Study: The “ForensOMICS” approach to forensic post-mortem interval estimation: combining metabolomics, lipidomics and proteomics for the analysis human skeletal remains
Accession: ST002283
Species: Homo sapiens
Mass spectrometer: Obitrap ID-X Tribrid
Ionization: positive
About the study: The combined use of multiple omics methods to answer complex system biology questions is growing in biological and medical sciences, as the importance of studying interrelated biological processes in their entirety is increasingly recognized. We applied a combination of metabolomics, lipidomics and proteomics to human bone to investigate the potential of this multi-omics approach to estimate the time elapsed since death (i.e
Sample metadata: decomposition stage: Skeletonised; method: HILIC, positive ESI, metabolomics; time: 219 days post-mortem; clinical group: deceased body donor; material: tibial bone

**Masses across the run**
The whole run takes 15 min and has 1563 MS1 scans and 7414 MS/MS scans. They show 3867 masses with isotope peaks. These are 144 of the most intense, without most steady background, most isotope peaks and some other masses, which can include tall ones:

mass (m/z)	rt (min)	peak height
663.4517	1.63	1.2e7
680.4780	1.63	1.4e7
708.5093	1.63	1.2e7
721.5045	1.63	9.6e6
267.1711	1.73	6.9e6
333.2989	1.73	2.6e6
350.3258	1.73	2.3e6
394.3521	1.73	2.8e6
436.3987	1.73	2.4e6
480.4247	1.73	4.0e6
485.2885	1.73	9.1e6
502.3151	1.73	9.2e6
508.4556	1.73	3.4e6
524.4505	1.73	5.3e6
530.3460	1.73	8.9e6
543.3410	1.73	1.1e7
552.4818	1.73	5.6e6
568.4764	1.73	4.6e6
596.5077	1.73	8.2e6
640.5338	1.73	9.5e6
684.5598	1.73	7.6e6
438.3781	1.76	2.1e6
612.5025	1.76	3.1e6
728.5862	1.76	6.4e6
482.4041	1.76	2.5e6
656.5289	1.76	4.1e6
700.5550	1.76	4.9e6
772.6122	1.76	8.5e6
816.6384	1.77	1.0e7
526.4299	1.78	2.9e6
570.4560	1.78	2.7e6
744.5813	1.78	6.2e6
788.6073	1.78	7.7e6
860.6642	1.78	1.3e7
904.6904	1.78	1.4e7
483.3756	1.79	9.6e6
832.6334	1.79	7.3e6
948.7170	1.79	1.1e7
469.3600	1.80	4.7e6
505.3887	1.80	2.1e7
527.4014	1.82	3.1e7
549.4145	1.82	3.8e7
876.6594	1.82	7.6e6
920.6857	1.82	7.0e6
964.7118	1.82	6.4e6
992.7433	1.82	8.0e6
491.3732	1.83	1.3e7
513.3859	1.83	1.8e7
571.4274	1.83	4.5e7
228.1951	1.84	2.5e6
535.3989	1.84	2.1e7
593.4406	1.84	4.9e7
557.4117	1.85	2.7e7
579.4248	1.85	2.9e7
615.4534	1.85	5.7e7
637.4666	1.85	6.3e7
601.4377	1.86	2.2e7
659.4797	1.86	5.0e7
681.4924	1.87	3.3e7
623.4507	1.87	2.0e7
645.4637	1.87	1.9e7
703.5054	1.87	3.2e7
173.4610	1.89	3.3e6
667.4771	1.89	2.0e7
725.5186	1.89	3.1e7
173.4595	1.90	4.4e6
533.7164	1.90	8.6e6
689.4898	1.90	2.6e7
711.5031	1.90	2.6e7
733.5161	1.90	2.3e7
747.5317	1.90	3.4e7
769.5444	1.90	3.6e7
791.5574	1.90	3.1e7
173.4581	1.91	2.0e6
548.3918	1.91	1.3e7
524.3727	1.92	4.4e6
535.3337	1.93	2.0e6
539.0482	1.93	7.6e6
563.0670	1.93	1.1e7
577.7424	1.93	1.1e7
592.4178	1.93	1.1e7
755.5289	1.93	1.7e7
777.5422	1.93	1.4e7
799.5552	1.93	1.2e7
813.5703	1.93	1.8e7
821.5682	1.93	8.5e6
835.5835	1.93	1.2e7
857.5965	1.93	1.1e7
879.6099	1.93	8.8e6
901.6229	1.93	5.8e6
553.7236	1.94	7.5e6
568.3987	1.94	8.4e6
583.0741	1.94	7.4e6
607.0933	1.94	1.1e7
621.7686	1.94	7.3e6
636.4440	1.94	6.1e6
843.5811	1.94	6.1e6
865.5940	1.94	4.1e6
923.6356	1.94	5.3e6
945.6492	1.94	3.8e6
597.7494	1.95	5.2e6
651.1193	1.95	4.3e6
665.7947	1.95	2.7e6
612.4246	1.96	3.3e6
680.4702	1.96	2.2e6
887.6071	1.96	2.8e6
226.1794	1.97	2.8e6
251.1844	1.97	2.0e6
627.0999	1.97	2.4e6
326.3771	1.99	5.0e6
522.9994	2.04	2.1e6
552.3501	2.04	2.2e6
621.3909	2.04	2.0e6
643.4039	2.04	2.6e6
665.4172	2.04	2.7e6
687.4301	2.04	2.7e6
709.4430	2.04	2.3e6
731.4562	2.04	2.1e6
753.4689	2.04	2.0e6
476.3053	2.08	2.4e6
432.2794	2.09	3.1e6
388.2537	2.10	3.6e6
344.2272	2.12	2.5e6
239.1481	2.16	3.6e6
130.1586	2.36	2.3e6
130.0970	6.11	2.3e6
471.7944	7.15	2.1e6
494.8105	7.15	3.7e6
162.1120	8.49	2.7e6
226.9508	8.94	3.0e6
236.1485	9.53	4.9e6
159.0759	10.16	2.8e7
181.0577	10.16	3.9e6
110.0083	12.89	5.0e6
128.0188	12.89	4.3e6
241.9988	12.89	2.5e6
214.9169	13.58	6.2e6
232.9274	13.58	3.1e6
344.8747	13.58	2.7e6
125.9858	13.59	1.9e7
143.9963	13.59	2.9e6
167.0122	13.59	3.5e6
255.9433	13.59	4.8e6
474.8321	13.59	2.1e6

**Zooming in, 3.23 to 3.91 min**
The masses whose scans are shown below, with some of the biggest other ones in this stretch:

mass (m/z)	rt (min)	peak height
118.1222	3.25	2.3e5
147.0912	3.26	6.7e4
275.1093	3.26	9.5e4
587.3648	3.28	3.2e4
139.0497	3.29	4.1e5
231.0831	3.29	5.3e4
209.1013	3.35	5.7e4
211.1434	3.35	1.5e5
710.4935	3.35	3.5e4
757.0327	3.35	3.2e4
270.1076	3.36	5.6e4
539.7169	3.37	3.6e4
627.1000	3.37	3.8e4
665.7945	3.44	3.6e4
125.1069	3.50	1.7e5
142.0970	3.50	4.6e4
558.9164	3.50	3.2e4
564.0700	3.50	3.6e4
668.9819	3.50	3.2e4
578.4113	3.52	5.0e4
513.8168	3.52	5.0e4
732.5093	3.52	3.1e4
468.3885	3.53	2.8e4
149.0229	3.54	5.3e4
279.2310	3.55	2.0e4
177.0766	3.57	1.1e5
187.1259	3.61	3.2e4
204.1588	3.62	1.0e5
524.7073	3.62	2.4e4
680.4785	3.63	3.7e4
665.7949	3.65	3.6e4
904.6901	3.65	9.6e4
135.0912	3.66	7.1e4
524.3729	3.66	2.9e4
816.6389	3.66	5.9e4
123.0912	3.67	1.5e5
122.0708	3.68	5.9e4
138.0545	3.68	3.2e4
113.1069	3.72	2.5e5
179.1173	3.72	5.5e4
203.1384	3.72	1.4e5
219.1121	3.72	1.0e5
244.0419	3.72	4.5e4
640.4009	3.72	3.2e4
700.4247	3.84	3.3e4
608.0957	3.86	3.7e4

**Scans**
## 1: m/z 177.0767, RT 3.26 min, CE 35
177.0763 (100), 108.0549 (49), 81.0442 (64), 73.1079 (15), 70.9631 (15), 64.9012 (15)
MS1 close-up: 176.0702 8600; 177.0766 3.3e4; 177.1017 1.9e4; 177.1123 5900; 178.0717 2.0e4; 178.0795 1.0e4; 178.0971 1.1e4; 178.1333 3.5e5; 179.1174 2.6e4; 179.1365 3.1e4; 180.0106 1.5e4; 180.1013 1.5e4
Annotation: No annotation.

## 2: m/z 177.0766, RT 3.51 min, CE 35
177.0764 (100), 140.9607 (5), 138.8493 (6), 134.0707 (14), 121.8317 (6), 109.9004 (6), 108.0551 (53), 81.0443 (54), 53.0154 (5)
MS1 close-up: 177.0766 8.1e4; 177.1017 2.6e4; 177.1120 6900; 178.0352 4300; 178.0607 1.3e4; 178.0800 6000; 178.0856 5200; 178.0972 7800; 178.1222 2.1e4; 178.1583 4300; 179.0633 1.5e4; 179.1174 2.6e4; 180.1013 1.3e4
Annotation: The ion is C8H9N4O+. Confidence 0.99.
Peak assignments: m/z 81.0443 C4H5N2+ (C4H4N2O lost); m/z 108.0551 C5H6N3+ (C3H3NO lost); m/z 134.0707 C7H8N3+ (HNCO lost); m/z 177.0764 C8H9N4O+ precursor

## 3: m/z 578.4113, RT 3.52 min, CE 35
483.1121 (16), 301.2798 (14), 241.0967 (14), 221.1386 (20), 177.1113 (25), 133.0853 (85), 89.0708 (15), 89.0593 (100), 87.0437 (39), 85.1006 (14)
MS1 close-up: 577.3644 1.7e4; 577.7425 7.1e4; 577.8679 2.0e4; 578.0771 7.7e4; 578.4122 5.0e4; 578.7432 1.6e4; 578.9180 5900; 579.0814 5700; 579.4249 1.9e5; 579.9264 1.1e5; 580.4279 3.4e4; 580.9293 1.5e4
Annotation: No annotation. The spectrum may be mixed.

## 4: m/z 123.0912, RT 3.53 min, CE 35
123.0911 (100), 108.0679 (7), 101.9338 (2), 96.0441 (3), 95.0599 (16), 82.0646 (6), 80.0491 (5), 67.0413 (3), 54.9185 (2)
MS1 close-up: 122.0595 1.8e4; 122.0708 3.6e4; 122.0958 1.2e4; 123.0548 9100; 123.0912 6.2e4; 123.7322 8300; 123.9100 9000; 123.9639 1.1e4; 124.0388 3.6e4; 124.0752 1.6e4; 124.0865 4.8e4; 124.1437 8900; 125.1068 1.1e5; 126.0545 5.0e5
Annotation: The ion is C7H11N2+. Confidence 1.00.
Peak assignments: m/z 80.0491 C5H6N+ (C2H5N lost); m/z 82.0646 C5H8N+ (C2H3N lost); m/z 95.0599 C5H7N2+ (C2H4 lost); m/z 108.0679 C6H8N2+•; m/z 123.0911 C7H11N2+ precursor

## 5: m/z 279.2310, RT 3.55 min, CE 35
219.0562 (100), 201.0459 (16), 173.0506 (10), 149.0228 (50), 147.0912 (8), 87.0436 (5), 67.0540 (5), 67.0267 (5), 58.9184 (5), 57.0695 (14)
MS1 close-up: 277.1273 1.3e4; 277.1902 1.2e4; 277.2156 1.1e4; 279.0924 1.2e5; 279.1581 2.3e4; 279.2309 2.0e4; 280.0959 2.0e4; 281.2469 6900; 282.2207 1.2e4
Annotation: The ion is C18H31O2+. This scan alone may not settle the call. Much of the strong signal is not assigned to this ion. The spectrum may be mixed.

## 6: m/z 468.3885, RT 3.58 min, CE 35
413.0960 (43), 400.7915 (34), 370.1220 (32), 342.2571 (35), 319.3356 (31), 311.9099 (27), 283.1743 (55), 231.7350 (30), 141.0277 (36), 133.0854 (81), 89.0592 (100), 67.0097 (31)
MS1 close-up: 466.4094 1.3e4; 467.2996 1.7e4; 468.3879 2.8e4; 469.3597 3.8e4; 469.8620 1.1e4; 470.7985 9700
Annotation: Tentative composition C24H54NO7+. This scan alone may not settle the call.

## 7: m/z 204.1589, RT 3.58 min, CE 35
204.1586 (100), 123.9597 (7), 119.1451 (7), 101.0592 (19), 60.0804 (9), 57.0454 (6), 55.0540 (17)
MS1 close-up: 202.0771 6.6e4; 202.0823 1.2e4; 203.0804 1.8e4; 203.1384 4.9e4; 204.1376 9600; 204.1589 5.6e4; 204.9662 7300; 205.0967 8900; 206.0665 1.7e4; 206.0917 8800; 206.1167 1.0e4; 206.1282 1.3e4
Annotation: Tentative composition C10H22NO3+. Confidence 0.76.
Peak assignments: m/z 55.0540 C4H7+; m/z 60.0804 C3H10N+; m/z 101.0592 C5H9O2+; m/z 204.1586 C10H22NO3+ precursor

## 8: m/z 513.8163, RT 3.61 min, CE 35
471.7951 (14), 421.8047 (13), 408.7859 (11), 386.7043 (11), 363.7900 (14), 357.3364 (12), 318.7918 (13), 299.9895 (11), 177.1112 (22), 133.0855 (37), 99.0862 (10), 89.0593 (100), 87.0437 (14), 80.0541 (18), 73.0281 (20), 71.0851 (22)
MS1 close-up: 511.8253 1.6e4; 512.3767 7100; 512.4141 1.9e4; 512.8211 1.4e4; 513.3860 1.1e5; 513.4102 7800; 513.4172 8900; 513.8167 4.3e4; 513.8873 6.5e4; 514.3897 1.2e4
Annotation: Reads as inorganic or metal-containing ion. This scan alone may not settle the call. Confidence 0.78. The spectrum may be mixed.

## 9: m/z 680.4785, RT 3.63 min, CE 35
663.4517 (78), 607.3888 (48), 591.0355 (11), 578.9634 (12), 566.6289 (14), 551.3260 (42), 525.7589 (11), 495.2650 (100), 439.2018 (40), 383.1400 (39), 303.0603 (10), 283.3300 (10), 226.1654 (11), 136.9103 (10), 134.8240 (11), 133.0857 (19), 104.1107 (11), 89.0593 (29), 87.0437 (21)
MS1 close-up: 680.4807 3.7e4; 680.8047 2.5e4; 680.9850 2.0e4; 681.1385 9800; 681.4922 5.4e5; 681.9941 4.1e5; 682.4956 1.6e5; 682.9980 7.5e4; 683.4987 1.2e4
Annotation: The ion is C42H67NO4P+. The spectrum may be mixed.

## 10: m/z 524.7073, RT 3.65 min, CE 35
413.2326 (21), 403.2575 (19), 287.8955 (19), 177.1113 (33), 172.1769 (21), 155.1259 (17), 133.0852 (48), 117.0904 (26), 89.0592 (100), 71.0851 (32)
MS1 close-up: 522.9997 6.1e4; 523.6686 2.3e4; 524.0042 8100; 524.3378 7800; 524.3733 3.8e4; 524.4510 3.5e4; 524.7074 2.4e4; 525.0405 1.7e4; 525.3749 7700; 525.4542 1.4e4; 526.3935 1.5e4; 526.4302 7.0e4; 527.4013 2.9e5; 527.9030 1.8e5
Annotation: Unassigned. The spectrum may be mixed.

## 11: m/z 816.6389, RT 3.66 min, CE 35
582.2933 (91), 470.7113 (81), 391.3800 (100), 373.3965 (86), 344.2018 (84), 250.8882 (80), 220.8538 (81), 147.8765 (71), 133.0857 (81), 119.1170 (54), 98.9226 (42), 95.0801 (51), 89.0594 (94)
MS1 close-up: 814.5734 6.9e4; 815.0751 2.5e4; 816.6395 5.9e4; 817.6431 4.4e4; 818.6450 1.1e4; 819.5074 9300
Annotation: The ion is C42H90NO13+. This scan alone may not settle the call. Much of the strong signal is not assigned to this ion.

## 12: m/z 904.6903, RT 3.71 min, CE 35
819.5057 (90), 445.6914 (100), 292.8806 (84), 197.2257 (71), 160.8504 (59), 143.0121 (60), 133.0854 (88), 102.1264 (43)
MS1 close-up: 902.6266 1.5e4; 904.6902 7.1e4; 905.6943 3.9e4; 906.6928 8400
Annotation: Tentative composition C46H98NO15+. This scan alone may not settle the call. Much of the strong signal is not assigned to this ion.

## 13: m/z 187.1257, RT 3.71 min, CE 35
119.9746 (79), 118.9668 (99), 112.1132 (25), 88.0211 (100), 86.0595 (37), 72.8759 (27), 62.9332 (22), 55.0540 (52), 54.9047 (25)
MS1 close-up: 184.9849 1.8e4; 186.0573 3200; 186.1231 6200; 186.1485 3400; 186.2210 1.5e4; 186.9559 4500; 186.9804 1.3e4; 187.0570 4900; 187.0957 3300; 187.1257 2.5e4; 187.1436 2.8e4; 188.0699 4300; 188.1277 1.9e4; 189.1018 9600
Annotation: Unassigned. The spectrum may be mixed.

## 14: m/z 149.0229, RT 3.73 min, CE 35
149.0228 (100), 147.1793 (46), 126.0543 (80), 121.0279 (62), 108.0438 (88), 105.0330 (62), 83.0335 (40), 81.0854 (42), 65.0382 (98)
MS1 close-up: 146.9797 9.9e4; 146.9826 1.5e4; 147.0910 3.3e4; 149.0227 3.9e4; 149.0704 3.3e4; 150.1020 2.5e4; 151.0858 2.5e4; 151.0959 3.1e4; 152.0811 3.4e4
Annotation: The ion is C8H5O3+.

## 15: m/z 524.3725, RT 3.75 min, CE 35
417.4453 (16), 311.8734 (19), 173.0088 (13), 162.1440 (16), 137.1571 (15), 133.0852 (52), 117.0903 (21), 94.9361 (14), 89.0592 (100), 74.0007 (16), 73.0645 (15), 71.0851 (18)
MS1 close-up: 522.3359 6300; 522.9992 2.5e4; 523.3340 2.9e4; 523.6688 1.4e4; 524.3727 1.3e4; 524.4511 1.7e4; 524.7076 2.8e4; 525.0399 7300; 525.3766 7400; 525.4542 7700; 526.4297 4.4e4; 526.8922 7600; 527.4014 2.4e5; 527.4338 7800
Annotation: No confident match or formula. The spectrum may be mixed.

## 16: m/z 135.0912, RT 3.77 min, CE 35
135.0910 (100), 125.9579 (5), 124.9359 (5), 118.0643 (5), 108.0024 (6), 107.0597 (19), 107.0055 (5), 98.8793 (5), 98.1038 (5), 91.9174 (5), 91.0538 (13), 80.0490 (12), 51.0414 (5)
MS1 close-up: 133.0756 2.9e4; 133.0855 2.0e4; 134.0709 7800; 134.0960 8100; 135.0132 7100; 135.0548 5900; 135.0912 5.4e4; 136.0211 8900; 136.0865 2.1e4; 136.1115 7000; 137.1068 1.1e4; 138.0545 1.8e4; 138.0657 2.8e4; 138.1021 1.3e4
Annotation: The ion is C8H11N2+. This scan alone may not settle the call. Confidence 0.97.
Peak assignments: m/z 80.0490 C5H6N+ (C3H5N lost); m/z 91.0538 C7H7+ (CH4N2 lost); m/z 107.0597 C6H7N2+ (C2H4 lost); m/z 118.0643 C8H8N+ (NH3 lost); m/z 135.0910 C8H11N2+ precursor

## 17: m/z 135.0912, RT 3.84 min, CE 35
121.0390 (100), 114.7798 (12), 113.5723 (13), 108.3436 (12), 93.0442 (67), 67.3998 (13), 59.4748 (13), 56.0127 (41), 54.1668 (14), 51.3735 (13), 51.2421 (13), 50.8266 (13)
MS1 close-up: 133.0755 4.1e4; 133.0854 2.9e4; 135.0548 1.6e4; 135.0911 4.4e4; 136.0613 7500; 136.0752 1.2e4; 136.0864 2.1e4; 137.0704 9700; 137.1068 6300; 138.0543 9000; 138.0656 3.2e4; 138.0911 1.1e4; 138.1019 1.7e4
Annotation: The ion is C8H11N2+. This scan alone may not settle the call. Much of the strong signal is not assigned to this ion.

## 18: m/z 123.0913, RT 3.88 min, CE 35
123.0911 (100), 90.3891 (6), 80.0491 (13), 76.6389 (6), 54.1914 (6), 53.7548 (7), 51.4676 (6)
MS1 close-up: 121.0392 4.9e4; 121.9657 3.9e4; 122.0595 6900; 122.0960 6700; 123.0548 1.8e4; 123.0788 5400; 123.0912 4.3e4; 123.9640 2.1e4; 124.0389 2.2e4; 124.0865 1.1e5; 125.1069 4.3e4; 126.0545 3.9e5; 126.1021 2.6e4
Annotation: The ion is C7H11N2+. This scan alone may not settle the call.

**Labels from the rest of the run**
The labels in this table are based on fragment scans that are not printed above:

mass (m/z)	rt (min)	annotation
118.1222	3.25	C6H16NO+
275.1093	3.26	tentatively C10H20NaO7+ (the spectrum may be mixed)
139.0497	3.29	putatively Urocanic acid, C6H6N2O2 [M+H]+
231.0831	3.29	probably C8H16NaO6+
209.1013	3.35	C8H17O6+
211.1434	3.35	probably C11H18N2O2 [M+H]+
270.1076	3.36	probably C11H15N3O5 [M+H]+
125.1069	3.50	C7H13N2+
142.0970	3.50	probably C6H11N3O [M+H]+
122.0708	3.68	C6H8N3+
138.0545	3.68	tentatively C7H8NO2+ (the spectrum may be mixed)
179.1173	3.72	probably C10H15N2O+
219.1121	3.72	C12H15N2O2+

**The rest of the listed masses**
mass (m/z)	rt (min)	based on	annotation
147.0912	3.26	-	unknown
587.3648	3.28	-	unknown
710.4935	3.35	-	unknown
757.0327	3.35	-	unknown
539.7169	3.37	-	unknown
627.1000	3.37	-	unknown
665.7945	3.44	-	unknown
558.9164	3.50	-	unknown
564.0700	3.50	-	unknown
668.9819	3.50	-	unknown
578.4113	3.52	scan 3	unknown
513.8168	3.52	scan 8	probably an inorganic or metal-containing ion
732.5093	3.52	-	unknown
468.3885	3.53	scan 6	tentatively C24H54NO7+
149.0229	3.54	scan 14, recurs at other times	probably C8H5O3+ (perhaps background, or a peak's tail)
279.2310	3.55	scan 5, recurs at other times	probably C18H31O2+ (the spectrum may be mixed) (perhaps background, or a peak's tail)
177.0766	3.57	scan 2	C8H9N4O+
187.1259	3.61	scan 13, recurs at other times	unknown (perhaps background, or a peak's tail)
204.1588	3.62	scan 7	tentatively C10H22NO3+
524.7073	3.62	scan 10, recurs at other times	unknown (perhaps background, or a peak's tail)
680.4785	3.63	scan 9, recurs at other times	probably C42H67NO4P+ (the spectrum may be mixed) (perhaps background, or a peak's tail)
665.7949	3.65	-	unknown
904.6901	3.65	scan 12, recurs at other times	tentatively C46H98NO15+ (the spectrum may be mixed) (perhaps background, or a peak's tail)
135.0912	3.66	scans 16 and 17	probably C8H11N2+
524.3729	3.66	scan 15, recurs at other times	unknown (perhaps background, or a peak's tail)
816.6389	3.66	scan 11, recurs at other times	probably C42H90NO13+ (the spectrum may be mixed) (perhaps background, or a peak's tail)
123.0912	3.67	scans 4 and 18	C7H11N2+
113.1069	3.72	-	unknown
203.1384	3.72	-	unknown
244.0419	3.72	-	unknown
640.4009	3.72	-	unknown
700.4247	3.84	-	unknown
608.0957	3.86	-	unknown